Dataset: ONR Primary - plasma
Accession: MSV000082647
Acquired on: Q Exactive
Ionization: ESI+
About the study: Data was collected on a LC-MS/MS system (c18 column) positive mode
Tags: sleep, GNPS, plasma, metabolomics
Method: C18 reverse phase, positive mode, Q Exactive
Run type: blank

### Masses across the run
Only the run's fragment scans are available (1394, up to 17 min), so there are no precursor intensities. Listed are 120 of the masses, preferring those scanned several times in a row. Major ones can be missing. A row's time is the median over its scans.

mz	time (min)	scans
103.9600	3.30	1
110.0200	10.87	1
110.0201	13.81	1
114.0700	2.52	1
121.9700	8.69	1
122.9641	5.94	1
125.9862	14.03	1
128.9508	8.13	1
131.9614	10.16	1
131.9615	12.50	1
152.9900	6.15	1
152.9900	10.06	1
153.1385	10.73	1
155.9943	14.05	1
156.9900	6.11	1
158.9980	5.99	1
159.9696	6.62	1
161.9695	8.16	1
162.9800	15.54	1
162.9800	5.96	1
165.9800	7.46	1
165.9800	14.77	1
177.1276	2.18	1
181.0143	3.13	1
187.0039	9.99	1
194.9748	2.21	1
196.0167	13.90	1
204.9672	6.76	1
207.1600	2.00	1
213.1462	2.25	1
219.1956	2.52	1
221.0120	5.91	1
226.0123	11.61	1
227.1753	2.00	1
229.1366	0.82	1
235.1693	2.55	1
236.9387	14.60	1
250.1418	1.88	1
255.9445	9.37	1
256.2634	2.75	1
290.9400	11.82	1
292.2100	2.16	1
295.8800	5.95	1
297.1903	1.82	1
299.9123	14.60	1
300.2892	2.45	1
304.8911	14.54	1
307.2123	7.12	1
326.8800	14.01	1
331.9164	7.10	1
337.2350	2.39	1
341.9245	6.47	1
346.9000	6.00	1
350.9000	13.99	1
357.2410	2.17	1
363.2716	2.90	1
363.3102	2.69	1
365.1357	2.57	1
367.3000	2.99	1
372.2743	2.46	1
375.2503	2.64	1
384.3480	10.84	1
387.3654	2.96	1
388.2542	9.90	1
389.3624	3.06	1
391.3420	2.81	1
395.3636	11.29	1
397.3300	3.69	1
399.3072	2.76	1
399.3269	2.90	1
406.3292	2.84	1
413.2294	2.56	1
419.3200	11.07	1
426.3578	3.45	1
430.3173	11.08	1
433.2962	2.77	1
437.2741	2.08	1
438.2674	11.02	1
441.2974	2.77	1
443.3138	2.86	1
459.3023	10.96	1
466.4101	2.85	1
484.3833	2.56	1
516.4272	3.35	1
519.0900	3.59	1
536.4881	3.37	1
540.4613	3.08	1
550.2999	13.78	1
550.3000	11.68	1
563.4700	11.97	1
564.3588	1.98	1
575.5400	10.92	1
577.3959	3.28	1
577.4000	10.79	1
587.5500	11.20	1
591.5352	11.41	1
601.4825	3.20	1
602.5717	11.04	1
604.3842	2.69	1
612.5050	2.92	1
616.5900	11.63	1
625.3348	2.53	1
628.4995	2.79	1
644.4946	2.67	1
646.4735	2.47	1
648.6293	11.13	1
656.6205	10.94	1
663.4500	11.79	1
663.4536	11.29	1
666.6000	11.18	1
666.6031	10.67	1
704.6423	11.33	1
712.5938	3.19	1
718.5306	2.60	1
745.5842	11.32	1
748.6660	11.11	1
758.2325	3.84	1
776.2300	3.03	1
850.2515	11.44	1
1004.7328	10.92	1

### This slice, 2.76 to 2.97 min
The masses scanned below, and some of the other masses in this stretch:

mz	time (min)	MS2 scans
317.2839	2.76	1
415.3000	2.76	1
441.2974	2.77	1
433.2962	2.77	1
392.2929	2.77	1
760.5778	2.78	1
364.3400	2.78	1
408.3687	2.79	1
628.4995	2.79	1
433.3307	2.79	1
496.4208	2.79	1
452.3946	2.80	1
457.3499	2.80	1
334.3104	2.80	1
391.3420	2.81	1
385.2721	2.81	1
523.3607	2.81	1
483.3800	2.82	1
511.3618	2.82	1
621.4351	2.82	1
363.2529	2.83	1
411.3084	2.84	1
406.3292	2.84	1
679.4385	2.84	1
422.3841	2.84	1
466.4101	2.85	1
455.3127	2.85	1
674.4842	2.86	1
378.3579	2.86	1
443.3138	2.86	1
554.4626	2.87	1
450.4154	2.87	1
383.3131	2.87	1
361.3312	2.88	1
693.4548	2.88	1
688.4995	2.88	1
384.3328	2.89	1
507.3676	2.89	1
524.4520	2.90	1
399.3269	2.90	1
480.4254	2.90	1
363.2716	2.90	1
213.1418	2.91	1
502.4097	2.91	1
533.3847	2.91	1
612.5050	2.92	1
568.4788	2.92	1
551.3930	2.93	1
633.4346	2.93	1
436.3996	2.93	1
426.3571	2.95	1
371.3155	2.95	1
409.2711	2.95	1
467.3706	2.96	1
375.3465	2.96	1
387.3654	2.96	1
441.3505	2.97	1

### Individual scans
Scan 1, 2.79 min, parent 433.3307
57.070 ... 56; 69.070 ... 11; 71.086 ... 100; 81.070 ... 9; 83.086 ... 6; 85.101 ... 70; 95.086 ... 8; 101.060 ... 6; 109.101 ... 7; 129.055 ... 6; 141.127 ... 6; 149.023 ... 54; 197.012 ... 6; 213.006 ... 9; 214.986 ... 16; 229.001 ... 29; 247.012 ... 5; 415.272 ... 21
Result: Tentatively CCCCCCCCCCOC(=O)c1ccccc1C(=O)OCCC(C)CC(C)(C)C or a related isomer (C27H44O4, [M+H]+). Likely class: Benzene and substituted derivatives.
Peaks:
- 57.070 C4H9+
- 69.070 C5H9+
- 71.086 C5H11+
- 81.070 C6H9+
- 83.086 C6H11+
- 85.101 C6H13+
- 95.086 C7H11+
- 101.060 C5H9O2+
- 109.101 C8H13+
- 129.055 C6H9O3+
- 141.127 C9H17O+
- 149.023 C8H5O3+

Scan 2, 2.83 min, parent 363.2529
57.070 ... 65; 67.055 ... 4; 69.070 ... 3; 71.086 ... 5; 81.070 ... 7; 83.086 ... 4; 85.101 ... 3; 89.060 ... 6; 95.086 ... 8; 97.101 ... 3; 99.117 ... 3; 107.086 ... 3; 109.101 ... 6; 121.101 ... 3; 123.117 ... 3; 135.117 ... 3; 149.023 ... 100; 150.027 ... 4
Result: Ion formula C22H35O4+; adduct and structure open. Likely class: Benzene and substituted derivatives.
Peaks:
- 57.070 C4H9+
- 71.086 C5H11+
- 81.070 C6H9+
- 95.086 C7H11+
- 109.101 C8H13+
- 149.023 C8H5O3+

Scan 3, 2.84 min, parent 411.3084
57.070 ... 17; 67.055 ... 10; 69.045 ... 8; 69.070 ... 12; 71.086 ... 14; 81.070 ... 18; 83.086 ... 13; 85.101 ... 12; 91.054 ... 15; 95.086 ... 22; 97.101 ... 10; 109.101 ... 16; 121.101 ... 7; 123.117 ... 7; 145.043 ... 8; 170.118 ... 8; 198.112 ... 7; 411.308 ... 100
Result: By mass alone: 170.118 C9H16NO2+, 123.117 C9H15+, 121.101 C9H13+, 109.101 C8H13+, 97.101 C7H13+, 95.086 C7H11+, 91.054 C7H7+, 85.101 C6H13+, 83.086 C6H11+, 81.070 C6H9+, 71.086 C5H11+, 69.070 C5H9+, 69.045 C3H5N2+, 67.055 C5H7+, 57.070 C4H9+.

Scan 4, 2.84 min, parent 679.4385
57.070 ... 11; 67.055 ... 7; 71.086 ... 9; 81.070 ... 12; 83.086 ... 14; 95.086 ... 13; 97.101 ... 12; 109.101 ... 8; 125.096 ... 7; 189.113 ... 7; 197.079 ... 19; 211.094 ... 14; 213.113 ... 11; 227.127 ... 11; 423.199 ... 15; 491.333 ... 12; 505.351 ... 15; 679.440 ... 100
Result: Best ion formula, uncertain: C36H64NaO10+.
Peaks:
- 57.070 C4H9+
- 67.055 C5H7+
- 71.086 C5H11+
- 81.070 C6H9+
- 83.086 C6H11+
- 95.086 C7H11+
- 97.101 C7H13+
- 109.101 C8H13+
- 125.096 C8H13O+
- 189.113 C9H17O4+
- 197.079 C8H14NaO4+
- 211.094 C9H16NaO4+
- 213.113 C11H17O4+
- 227.127 C12H19O4+
- 423.199 C20H32NaO8+
- 491.333 C27H48NaO6+
- 679.440 C36H64NaO10+ precursor

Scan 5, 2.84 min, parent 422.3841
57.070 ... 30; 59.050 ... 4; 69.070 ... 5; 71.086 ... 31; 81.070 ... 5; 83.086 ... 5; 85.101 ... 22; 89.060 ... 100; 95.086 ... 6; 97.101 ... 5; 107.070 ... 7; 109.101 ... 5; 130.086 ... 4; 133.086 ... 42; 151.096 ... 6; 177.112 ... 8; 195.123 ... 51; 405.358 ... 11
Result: Tentatively 2-[2-[2-(2-pentadecoxyethoxy)ethoxy]ethoxy]ethanol, CCCCCCCCCCCCCCCOCCOCCOCCOCCO or a related isomer (C23H48O5, [M+NH4]+). Likely class: Organooxygen compounds.
Peaks:
- 57.070 C4H9+
- 59.050 C3H7O+
- 69.070 C5H9+
- 71.086 C5H11+
- 81.070 C6H9+
- 83.086 C6H11+
- 85.101 C6H13+
- 95.086 C7H11+
- 97.101 C7H13+
- 107.070 C4H11O3+
- 109.101 C8H13+
- 151.096 C6H15O4+
- 195.123 C8H19O5+
- 405.358 C23H49O5+ (loss of NH3)

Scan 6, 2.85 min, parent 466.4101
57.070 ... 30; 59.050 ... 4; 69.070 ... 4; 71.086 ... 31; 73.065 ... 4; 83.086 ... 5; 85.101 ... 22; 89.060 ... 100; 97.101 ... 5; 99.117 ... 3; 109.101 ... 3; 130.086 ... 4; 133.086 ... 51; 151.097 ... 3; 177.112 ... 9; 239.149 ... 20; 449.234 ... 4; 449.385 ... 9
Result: Tentatively CCCCCCCCCCCCCCCOCCOCCOCCOCCOCCO or a related isomer (C25H52O6, [M+NH4]+). Likely class: Organooxygen compounds.
Peaks:
- 57.070 C4H9+
- 59.050 C3H7O+
- 69.070 C5H9+
- 71.086 C5H11+
- 83.086 C6H11+
- 85.101 C6H13+
- 97.101 C7H13+
- 239.149 C10H23O6+
- 449.385 C25H53O6+ (loss of NH3)

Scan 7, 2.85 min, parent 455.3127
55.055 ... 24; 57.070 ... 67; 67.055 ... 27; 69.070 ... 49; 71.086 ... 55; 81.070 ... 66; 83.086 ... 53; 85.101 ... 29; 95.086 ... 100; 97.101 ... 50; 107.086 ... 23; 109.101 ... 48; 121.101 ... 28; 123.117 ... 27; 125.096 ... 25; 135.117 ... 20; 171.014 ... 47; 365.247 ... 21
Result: Appears at about the same time as scan 1, and together they fit one molecule, C27H44O4, as [M+H]+ there and [M+Na]+ here. Tentatively CCCCCCCCCCOC(=O)c1ccccc1C(=O)OCCC(C)CC(C)(C)C or a related isomer (C27H44O4, [M+Na]+). Likely class: Benzene and substituted derivatives. This ion alone may not settle the call.
Peaks:
- 55.055 C4H7+
- 57.070 C4H9+
- 67.055 C5H7+
- 69.070 C5H9+
- 71.086 C5H11+
- 81.070 C6H9+
- 83.086 C6H11+
- 85.101 C6H13+
- 95.086 C7H11+
- 97.101 C7H13+
- 107.086 C8H11+
- 109.101 C8H13+
- 121.101 C9H13+
- 123.117 C9H15+
- 125.096 C8H13O+
- 135.117 C10H15+

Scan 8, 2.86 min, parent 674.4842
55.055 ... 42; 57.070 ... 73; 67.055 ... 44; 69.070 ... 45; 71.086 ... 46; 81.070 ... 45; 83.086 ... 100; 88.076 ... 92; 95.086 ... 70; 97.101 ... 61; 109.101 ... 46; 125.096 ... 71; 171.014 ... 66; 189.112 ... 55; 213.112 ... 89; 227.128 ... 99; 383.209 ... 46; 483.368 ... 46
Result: Ion formula C36H68NO10+; adduct and structure open. Likely class: Glycerolipids.
Peaks:
- 55.055 C4H7+
- 57.070 C4H9+
- 67.055 C5H7+
- 69.070 C5H9+
- 71.086 C5H11+
- 81.070 C6H9+
- 83.086 C6H11+
- 95.086 C7H11+
- 97.101 C7H13+
- 109.101 C8H13+
- 125.096 C8H13O+
- 189.112 C9H17O4+
- 213.112 C11H17O4+
- 227.128 C12H19O4+
- 483.368 C28H51O6+

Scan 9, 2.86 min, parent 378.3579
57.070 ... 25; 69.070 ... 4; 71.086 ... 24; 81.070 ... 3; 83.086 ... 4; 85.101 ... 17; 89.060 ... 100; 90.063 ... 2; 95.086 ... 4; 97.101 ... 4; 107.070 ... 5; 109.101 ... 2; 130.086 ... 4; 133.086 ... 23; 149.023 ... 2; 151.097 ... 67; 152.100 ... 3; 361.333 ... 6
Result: Ion C21H48NO4+, likely [M+NH4]+ of C21H44O4; structure open. Likely class: Organooxygen compounds.
Peaks:
- 57.070 C4H9+
- 71.086 C5H11+
- 85.101 C6H13+
- 107.070 C4H11O3+
- 151.097 C6H15O4+
- 361.333 C21H45O4+ (loss of NH3)

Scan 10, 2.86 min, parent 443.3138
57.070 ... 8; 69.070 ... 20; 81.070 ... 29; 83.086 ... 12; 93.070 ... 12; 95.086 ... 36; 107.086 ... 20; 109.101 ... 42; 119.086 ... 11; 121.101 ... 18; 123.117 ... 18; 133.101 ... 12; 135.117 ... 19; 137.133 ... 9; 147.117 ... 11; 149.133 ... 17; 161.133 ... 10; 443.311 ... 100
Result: Appears at about the same time as scan 5, and together they fit one molecule, C23H48O5, as [M+NH4]+ there and [M+K]+ here. Without that clue: By mass alone: 161.133 C12H17+, 149.133 C11H17+, 147.117 C11H15+, 137.133 C10H17+, 135.117 C10H15+, 133.101 C10H13+, 123.117 C9H15+, 121.101 C9H13+, 119.086 C9H11+, 109.101 C8H13+, 107.086 C8H11+, 95.086 C7H11+, 93.070 C7H9+, 83.086 C6H11+, 81.070 C6H9+, 69.070 C5H9+, 57.070 C4H9+.

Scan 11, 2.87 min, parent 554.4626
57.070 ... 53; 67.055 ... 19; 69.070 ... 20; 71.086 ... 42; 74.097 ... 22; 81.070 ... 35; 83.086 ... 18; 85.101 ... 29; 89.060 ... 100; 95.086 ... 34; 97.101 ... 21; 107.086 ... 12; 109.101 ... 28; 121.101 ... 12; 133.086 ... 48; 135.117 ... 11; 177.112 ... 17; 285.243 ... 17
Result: Ion formula C29H64NO8+; adduct and structure open. Likely class: Organooxygen compounds.
Peaks:
- 57.070 C4H9+
- 67.055 C5H7+
- 69.070 C5H9+
- 71.086 C5H11+
- 81.070 C6H9+
- 83.086 C6H11+
- 85.101 C6H13+
- 95.086 C7H11+
- 97.101 C7H13+
- 107.086 C8H11+
- 109.101 C8H13+
- 121.101 C9H13+
- 135.117 C10H15+
- 285.243 C17H33O3+

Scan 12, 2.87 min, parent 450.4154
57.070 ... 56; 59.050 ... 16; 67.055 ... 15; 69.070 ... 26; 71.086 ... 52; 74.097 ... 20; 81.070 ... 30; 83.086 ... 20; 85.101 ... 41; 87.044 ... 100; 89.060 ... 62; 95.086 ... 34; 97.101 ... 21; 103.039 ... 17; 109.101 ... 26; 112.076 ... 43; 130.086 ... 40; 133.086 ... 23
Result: By mass alone: 133.086 C6H13O3+, 130.086 C6H12NO2+, 112.076 C6H10NO+, 109.101 C8H13+, 103.039 C4H7O3+, 97.101 C7H13+, 95.086 C7H11+, 89.060 C4H9O2+, 87.044 C4H7O2+, 85.101 C6H13+, 83.086 C6H11+, 81.070 C6H9+, 74.097 C4H12N+, 71.086 C5H11+, 69.070 C5H9+, 67.055 C5H7+, 59.050 C3H7O+, 57.070 C4H9+.

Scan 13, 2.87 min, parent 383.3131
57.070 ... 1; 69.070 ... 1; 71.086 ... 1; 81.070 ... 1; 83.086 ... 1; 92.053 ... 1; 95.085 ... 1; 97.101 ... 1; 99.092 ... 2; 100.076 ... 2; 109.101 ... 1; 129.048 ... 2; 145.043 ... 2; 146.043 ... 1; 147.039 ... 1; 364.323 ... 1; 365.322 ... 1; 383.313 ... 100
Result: Appears at about the same time as scan 9, and the two masses fit one molecule, C21H44O4, as [M+NH4]+ there and [M+Na]+ here. So this ion is probably C21H44NaO4+.

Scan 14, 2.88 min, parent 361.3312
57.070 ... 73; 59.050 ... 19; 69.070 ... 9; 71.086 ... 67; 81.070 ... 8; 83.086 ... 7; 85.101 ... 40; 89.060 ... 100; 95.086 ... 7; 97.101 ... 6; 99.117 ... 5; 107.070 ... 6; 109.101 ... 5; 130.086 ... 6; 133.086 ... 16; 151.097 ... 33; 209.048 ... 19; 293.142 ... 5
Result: Elutes with scan 9, and the two masses fit one molecule, C21H44O4, as [M+NH4]+ there and [M+H]+ here. Tentatively 2-[2-(2-pentadecoxyethoxy)ethoxy]ethanol, CCCCCCCCCCCCCCCOCCOCCOCCO or a related isomer (C21H44O4, [M+H]+). Likely class: Organooxygen compounds.
Peaks:
- 57.070 C4H9+
- 59.050 C3H7O+
- 69.070 C5H9+
- 71.086 C5H11+
- 81.070 C6H9+
- 83.086 C6H11+
- 85.101 C6H13+
- 95.086 C7H11+
- 97.101 C7H13+
- 99.117 C7H15+
- 107.070 C4H11O3+
- 109.101 C8H13+
- 151.097 C6H15O4+

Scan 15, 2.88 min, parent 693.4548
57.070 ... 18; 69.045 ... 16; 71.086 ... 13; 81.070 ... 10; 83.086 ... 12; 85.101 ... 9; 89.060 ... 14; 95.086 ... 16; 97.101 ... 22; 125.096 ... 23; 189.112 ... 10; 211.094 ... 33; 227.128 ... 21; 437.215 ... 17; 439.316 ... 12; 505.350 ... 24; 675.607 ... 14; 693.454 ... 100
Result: Best ion formula, uncertain: C37H66NaO10+.
Peaks:
- 57.070 C4H9+
- 71.086 C5H11+
- 81.070 C6H9+
- 83.086 C6H11+
- 85.101 C6H13+
- 95.086 C7H11+
- 97.101 C7H13+
- 125.096 C8H13O+
- 189.112 C9H17O4+
- 211.094 C9H16NaO4+
- 227.128 C12H19O4+
- 437.215 C21H34NaO8+
- 505.350 C28H50NaO6+
- 693.454 C37H66NaO10+ precursor

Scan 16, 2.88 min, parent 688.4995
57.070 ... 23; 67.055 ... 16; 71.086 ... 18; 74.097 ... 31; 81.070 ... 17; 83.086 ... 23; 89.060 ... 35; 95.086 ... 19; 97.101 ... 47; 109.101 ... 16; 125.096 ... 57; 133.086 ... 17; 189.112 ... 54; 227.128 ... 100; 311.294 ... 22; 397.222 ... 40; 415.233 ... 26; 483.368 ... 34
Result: Ion formula C37H70NO10+; adduct and structure open. Likely class: Glycerolipids.
Peaks:
- 57.070 C4H9+
- 67.055 C5H7+
- 71.086 C5H11+
- 81.070 C6H9+
- 83.086 C6H11+
- 95.086 C7H11+
- 97.101 C7H13+
- 109.101 C8H13+
- 125.096 C8H13O+
- 189.112 C9H17O4+
- 227.128 C12H19O4+
- 311.294 C20H39O2+
- 415.233 C21H35O8+
- 483.368 C28H51O6+

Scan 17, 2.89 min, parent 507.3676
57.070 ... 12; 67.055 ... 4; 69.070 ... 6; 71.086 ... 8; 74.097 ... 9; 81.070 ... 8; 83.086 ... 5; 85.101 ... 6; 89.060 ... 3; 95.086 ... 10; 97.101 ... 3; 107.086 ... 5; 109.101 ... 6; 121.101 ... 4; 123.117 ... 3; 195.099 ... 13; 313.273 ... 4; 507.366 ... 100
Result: Best ion formula, uncertain: C30H51O6+.
Peaks:
- 57.070 C4H9+
- 67.055 C5H7+
- 69.070 C5H9+
- 71.086 C5H11+
- 81.070 C6H9+
- 83.086 C6H11+
- 85.101 C6H13+
- 95.086 C7H11+
- 97.101 C7H13+
- 107.086 C8H11+
- 109.101 C8H13+
- 121.101 C9H13+
- 123.117 C9H15+
- 313.273 C19H37O3+
- 507.366 C30H51O6+ precursor

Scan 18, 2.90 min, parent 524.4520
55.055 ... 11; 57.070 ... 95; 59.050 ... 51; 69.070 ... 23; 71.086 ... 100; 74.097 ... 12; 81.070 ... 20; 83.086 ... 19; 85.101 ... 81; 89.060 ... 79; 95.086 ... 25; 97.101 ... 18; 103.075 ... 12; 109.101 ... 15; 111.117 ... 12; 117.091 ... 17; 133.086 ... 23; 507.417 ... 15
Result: Ion C28H62NO7+, likely [M+NH4]+ of C28H58O7; structure open. Likely class: Organooxygen compounds.
Peaks:
- 55.055 C4H7+
- 57.070 C4H9+
- 59.050 C3H7O+
- 69.070 C5H9+
- 71.086 C5H11+
- 81.070 C6H9+
- 83.086 C6H11+
- 85.101 C6H13+
- 95.086 C7H11+
- 97.101 C7H13+
- 103.075 C5H11O2+
- 109.101 C8H13+
- 111.117 C8H15+
- 117.091 C6H13O2+
Chance of each structure for C28H58O7 [M+NH4]+:
- CCCCCCCCCCCCCCCCOCCOCCOCCOCCOCCOCCO (49%)
- none of these (51%)

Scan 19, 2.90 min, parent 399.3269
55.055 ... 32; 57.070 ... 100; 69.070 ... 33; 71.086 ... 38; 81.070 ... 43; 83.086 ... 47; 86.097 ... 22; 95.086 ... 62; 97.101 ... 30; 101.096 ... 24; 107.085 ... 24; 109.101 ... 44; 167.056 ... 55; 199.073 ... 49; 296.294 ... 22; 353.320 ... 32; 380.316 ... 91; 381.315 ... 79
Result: By mass alone: 109.101 C8H13+, 107.085 C8H11+, 101.096 C6H13O+, 97.101 C7H13+, 95.086 C7H11+, 86.097 C5H12N+, 83.086 C6H11+, 81.070 C6H9+, 71.086 C5H11+, 69.070 C5H9+, 57.070 C4H9+, 55.055 C4H7+.

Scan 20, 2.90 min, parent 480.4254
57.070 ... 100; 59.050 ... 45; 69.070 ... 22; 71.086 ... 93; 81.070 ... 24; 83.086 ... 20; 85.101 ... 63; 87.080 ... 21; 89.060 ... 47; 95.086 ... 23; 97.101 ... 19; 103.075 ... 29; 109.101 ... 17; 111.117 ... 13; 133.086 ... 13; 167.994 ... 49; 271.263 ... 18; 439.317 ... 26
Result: Tentatively CCCCCCCCCCCCCOCC(C)OCC(C)OCC(C)OCCOCCO or a related isomer (C26H54O6, [M+NH4]+). Likely class: Organooxygen compounds.
Peaks:
- 57.070 C4H9+
- 59.050 C3H7O+
- 69.070 C5H9+
- 71.086 C5H11+
- 81.070 C6H9+
- 83.086 C6H11+
- 85.101 C6H13+
- 87.080 C5H11O+
- 95.086 C7H11+
- 97.101 C7H13+
- 103.075 C5H11O2+
- 109.101 C8H13+
- 111.117 C8H15+
Chance of each structure for C26H54O6 [M+NH4]+:
- CCCCCCCCCCCCCOCC(C)OCC(C)OCC(C)OCCOCCO (35%)
- CCCCCCCCCCCCCCOCC(C)OCC(C)OCCOCCOCCO (5%)
- none of these (60%)

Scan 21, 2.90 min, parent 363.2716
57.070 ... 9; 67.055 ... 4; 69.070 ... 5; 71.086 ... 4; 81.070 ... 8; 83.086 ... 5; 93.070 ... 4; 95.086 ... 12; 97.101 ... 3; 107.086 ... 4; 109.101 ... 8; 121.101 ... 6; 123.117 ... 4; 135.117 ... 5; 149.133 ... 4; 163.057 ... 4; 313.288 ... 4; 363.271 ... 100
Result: By mass alone: 149.133 C11H17+, 135.117 C10H15+, 123.117 C9H15+, 121.101 C9H13+, 109.101 C8H13+, 107.086 C8H11+, 97.101 C7H13+, 95.086 C7H11+, 93.070 C7H9+, 83.086 C6H11+, 81.070 C6H9+, 71.086 C5H11+, 69.070 C5H9+, 67.055 C5H7+, 57.070 C4H9+.

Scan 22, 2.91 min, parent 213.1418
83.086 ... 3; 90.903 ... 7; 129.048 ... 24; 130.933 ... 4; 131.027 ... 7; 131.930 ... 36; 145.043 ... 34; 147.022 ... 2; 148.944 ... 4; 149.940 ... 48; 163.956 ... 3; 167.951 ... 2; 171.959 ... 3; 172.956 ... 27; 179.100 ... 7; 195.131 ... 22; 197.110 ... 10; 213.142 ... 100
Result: Neutral losses: H2O to 195.131. By mass alone: 83.086 C6H11+.

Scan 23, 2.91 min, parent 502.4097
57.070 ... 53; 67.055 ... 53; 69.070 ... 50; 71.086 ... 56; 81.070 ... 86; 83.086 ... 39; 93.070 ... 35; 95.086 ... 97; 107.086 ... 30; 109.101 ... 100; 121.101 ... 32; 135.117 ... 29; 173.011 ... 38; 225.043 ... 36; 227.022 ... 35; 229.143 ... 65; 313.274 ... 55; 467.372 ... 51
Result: Best ion formula, uncertain: C26H57NNaO6+. This ion alone may not settle the call.
Peaks:
- 57.070 C4H9+
- 67.055 C5H7+
- 69.070 C5H9+
- 71.086 C5H11+
- 81.070 C6H9+
- 83.086 C6H11+
- 93.070 C7H9+
- 95.086 C7H11+
- 107.086 C8H11+
- 109.101 C8H13+
- 121.101 C9H13+
- 135.117 C10H15+
- 229.143 C12H21O4+

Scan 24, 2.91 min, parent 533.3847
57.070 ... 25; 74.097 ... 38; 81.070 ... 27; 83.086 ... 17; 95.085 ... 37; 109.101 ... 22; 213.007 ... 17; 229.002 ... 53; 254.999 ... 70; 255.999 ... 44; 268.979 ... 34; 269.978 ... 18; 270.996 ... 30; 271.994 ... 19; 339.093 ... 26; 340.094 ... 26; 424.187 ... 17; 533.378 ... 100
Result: By mass alone: 109.101 C8H13+, 95.085 C7H11+, 83.086 C6H11+, 81.070 C6H9+, 74.097 C4H12N+, 57.070 C4H9+.

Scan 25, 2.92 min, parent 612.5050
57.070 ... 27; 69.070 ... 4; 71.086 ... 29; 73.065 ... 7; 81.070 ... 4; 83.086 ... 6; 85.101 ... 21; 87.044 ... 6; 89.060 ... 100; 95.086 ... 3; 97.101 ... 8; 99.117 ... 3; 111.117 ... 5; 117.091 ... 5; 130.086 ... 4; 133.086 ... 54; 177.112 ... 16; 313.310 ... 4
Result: Tentatively CCCCCCCCCCCCOCCOCCOCCOCCOCCOCCOCCOCCOCCCC or a related isomer (C32H66O9, [M+NH4]+). Likely class: Organooxygen compounds.
Peaks:
- 57.070 C4H9+
- 69.070 C5H9+
- 71.086 C5H11+
- 73.065 C4H9O+
- 83.086 C6H11+
- 85.101 C6H13+
- 87.044 C4H7O2+
- 97.101 C7H13+
- 111.117 C8H15+
- 117.091 C6H13O2+

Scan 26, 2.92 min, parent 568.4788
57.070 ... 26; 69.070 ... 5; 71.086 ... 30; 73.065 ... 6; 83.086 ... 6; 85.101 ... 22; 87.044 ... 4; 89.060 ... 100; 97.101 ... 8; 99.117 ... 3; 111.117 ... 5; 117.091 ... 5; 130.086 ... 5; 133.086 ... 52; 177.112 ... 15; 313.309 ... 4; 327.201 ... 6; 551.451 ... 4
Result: Tentatively CCCCCCCCCCCCCCCCOCCOCCOCCOCCOCCOCCOCCO or a related isomer (C30H62O8, [M+NH4]+). Likely class: Organooxygen compounds.
Peaks:
- 57.070 C4H9+
- 69.070 C5H9+
- 71.086 C5H11+
- 73.065 C4H9O+
- 83.086 C6H11+
- 85.101 C6H13+
- 87.044 C4H7O2+
- 97.101 C7H13+
- 111.117 C8H15+
- 117.091 C6H13O2+
- 327.201 C14H31O8+

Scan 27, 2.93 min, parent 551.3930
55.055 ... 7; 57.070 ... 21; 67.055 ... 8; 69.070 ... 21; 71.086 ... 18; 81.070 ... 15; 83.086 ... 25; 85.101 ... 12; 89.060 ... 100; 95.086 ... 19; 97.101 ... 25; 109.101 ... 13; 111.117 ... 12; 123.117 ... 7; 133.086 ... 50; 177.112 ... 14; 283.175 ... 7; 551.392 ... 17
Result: Formula candidates: C32H55O7+, score 0.56. The first would be C32H54O7 as [M+H]+. Under C32H55O7+: peaks explained: 283.175 C12H27O7+, 123.117 C9H15+, 111.117 C8H15+, 109.101 C8H13+, 97.101 C7H13+, 95.086 C7H11+, 85.101 C6H13+, 83.086 C6H11+, 81.070 C6H9+, 71.086 C5H11+, 69.070 C5H9+, 67.055 C5H7+, 57.070 C4H9+, 55.055 C4H7+.

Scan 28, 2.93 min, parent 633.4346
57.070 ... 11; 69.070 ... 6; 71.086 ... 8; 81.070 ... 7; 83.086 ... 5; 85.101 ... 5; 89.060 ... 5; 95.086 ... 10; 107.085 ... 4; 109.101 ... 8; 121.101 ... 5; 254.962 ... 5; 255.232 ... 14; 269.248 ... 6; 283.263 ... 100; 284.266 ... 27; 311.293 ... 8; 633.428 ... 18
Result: Comes out with scan 25, and the two masses fit one molecule, C32H66O9, as [M+NH4]+ there and [M+K]+ here. Tentatively CCCCCCCCCCCCOCCOCCOCCOCCOCCOCCOCCOCCOCCCC or a related isomer (C32H66O9, [M+K]+). Likely class: Organooxygen compounds. This ion alone may not settle the call.
Peaks:
- 57.070 C4H9+
- 69.070 C5H9+
- 71.086 C5H11+
- 81.070 C6H9+
- 83.086 C6H11+
- 85.101 C6H13+
- 95.086 C7H11+
- 107.085 C8H11+
- 109.101 C8H13+
- 121.101 C9H13+
- 255.232 C16H31O2+
- 269.248 C17H33O2+
- 283.263 C18H35O2+
- 633.428 C32H66KO9+ precursor

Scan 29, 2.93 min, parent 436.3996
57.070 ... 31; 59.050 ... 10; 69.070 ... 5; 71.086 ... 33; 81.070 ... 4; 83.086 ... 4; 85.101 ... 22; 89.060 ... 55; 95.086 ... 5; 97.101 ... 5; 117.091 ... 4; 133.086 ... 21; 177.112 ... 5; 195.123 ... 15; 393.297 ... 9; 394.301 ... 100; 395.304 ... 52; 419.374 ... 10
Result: Ion C24H54NO5+, likely [M+NH4]+ of C24H50O5; structure open. Likely class: Organooxygen compounds.
Peaks:
- 57.070 C4H9+
- 59.050 C3H7O+
- 69.070 C5H9+
- 71.086 C5H11+
- 83.086 C6H11+
- 85.101 C6H13+
- 95.086 C7H11+
- 97.101 C7H13+
- 195.123 C8H19O5+
- 419.374 C24H51O5+ (loss of NH3)
Chance of each structure for C24H50O5 [M+NH4]+:
- 2-[2-[2-(2-hexadecoxyethoxy)ethoxy]ethoxy]ethanol, CCCCCCCCCCCCCCCCOCCOCCOCCOCCO (48%)
- none of these (52%)

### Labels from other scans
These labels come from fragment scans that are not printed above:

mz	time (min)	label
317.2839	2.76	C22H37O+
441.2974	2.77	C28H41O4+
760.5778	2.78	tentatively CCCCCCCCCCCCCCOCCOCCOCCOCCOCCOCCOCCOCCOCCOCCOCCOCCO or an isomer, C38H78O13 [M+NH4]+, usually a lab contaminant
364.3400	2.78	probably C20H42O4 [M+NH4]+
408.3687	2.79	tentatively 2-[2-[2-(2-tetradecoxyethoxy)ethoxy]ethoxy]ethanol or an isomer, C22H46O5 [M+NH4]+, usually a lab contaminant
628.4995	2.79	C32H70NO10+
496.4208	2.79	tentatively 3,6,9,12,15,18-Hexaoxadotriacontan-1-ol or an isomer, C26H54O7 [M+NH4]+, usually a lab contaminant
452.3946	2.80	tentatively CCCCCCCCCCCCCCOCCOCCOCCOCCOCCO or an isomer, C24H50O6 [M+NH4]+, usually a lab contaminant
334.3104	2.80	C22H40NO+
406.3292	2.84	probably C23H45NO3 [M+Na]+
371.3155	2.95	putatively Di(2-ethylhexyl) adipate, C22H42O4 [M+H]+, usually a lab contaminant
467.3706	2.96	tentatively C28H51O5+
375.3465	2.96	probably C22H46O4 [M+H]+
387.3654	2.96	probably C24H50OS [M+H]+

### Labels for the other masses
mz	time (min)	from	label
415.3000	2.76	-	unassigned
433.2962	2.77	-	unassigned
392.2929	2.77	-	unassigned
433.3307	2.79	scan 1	tentatively CCCCCCCCCCOC(=O)c1ccccc1C(=O)OCCC(C)CC(C)(C)C or an isomer, C27H44O4 [M+H]+, usually a lab contaminant
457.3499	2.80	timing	probably [M+Na]+ of the molecule that gives 452.3946 (tentatively CCCCCCCCCCCCCCOCCOCCOCCOCCOCCO or an isomer), usually a lab contaminant
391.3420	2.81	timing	probably [M+H]+ of the molecule that gives 408.3687 (C22H46O5), usually a lab contaminant
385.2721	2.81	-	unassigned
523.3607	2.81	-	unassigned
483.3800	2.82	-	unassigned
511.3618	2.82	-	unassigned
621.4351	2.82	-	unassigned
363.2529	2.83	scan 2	C22H35O4+
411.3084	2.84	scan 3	unassigned
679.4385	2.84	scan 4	tentatively C36H64NaO10+
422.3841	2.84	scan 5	tentatively 2-[2-[2-(2-pentadecoxyethoxy)ethoxy]ethoxy]ethanol or an isomer, C23H48O5 [M+NH4]+, usually a lab contaminant
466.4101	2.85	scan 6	tentatively CCCCCCCCCCCCCCCOCCOCCOCCOCCOCCO or an isomer, C25H52O6 [M+NH4]+, usually a lab contaminant
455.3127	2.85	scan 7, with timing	probably [M+Na]+ of the molecule that gives 433.3307 (C27H44O4), usually a lab contaminant
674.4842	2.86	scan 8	C36H68NO10+
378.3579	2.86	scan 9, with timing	probably [M+NH4]+ of the molecule that gives 361.3312 (tentatively 2-[2-(2-pentadecoxyethoxy)ethoxy]ethanol or an isomer), usually a lab contaminant
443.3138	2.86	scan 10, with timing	probably [M+K]+ of the molecule that gives 422.3841 (C23H48O5), usually a lab contaminant
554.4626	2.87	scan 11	C29H64NO8+
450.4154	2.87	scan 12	unassigned
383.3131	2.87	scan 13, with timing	probably [M+Na]+ of the molecule that gives 361.3312 (tentatively 2-[2-(2-pentadecoxyethoxy)ethoxy]ethanol or an isomer), usually a lab contaminant
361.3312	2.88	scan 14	tentatively 2-[2-(2-pentadecoxyethoxy)ethoxy]ethanol or an isomer, C21H44O4 [M+H]+, usually a lab contaminant
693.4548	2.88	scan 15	tentatively C37H66NaO10+
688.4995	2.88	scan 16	C37H70NO10+
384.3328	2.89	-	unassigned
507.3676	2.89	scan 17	tentatively C30H51O6+
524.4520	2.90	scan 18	probably C28H58O7 [M+NH4]+, in a PEG-type series, so probably a contaminant
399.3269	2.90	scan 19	unassigned
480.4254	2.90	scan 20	tentatively CCCCCCCCCCCCCOCC(C)OCC(C)OCC(C)OCCOCCO or an isomer, C26H54O6 [M+NH4]+, usually a lab contaminant
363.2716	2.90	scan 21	unassigned
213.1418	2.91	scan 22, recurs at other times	unassigned (perhaps background, or a peak's tail)
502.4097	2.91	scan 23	tentatively C26H57NNaO6+
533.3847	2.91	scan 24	unassigned
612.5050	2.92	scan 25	tentatively CCCCCCCCCCCCOCCOCCOCCOCCOCCOCCOCCOCCOCCCC or an isomer, C32H66O9 [M+NH4]+, usually a lab contaminant
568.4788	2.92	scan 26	tentatively CCCCCCCCCCCCCCCCOCCOCCOCCOCCOCCOCCOCCO or an isomer, C30H62O8 [M+NH4]+, usually a lab contaminant
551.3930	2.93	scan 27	unassigned
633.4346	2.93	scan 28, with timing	probably [M+K]+ of the molecule that gives 612.5050 (tentatively CCCCCCCCCCCCOCCOCCOCCOCCOCCOCCOCCOCCOCCCC or an isomer), usually a lab contaminant
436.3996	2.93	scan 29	probably C24H50O5 [M+NH4]+, in a PEG-type series, so probably a contaminant
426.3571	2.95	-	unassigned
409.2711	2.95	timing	probably [M+K]+ of the molecule that gives 371.3155 (putatively Di(2-ethylhexyl) adipate), usually a lab contaminant
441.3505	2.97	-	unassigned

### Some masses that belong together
- At 2.79 min, 2 masses probably come from one molecule, tentatively 2-[2-[2-(2-tetradecoxyethoxy)ethoxy]ethoxy]ethanol or an isomer (C22H46O5), usually a lab contaminant: 408.3687 [M+NH4]+ and 391.3420 [M+H]+.
- At 2.79 min, 2 masses probably come from one molecule, tentatively CCCCCCCCCCOC(=O)c1ccccc1C(=O)OCCC(C)CC(C)(C)C or an isomer (C27H44O4), usually a lab contaminant: 433.3307 [M+H]+ and 455.3127 [M+Na]+.
- At 2.80 min, 2 masses probably come from one molecule, tentatively CCCCCCCCCCCCCCOCCOCCOCCOCCOCCO or an isomer (C24H50O6), usually a lab contaminant: 452.3946 [M+NH4]+ and 457.3499 [M+Na]+.
- At 2.84 min, 2 masses probably come from one molecule, tentatively 2-[2-[2-(2-pentadecoxyethoxy)ethoxy]ethoxy]ethanol or an isomer (C23H48O5), usually a lab contaminant: 422.3841 [M+NH4]+ and 443.3138 [M+K]+.
- At 2.88 min, 3 masses probably come from one molecule, tentatively 2-[2-(2-pentadecoxyethoxy)ethoxy]ethanol or an isomer (C21H44O4), usually a lab contaminant: 361.3312 [M+H]+, 383.3131 [M+Na]+ and 378.3579 [M+NH4]+.
- At 2.92 min, 2 masses probably come from one molecule, tentatively CCCCCCCCCCCCOCCOCCOCCOCCOCCOCCOCCOCCOCCCC or an isomer (C32H66O9), usually a lab contaminant: 612.5050 [M+NH4]+ and 633.4346 [M+K]+.
- At 2.95 min, 2 masses probably come from one molecule, putatively Di(2-ethylhexyl) adipate (C22H42O4), usually a lab contaminant: 371.3155 [M+H]+ and 409.2711 [M+K]+.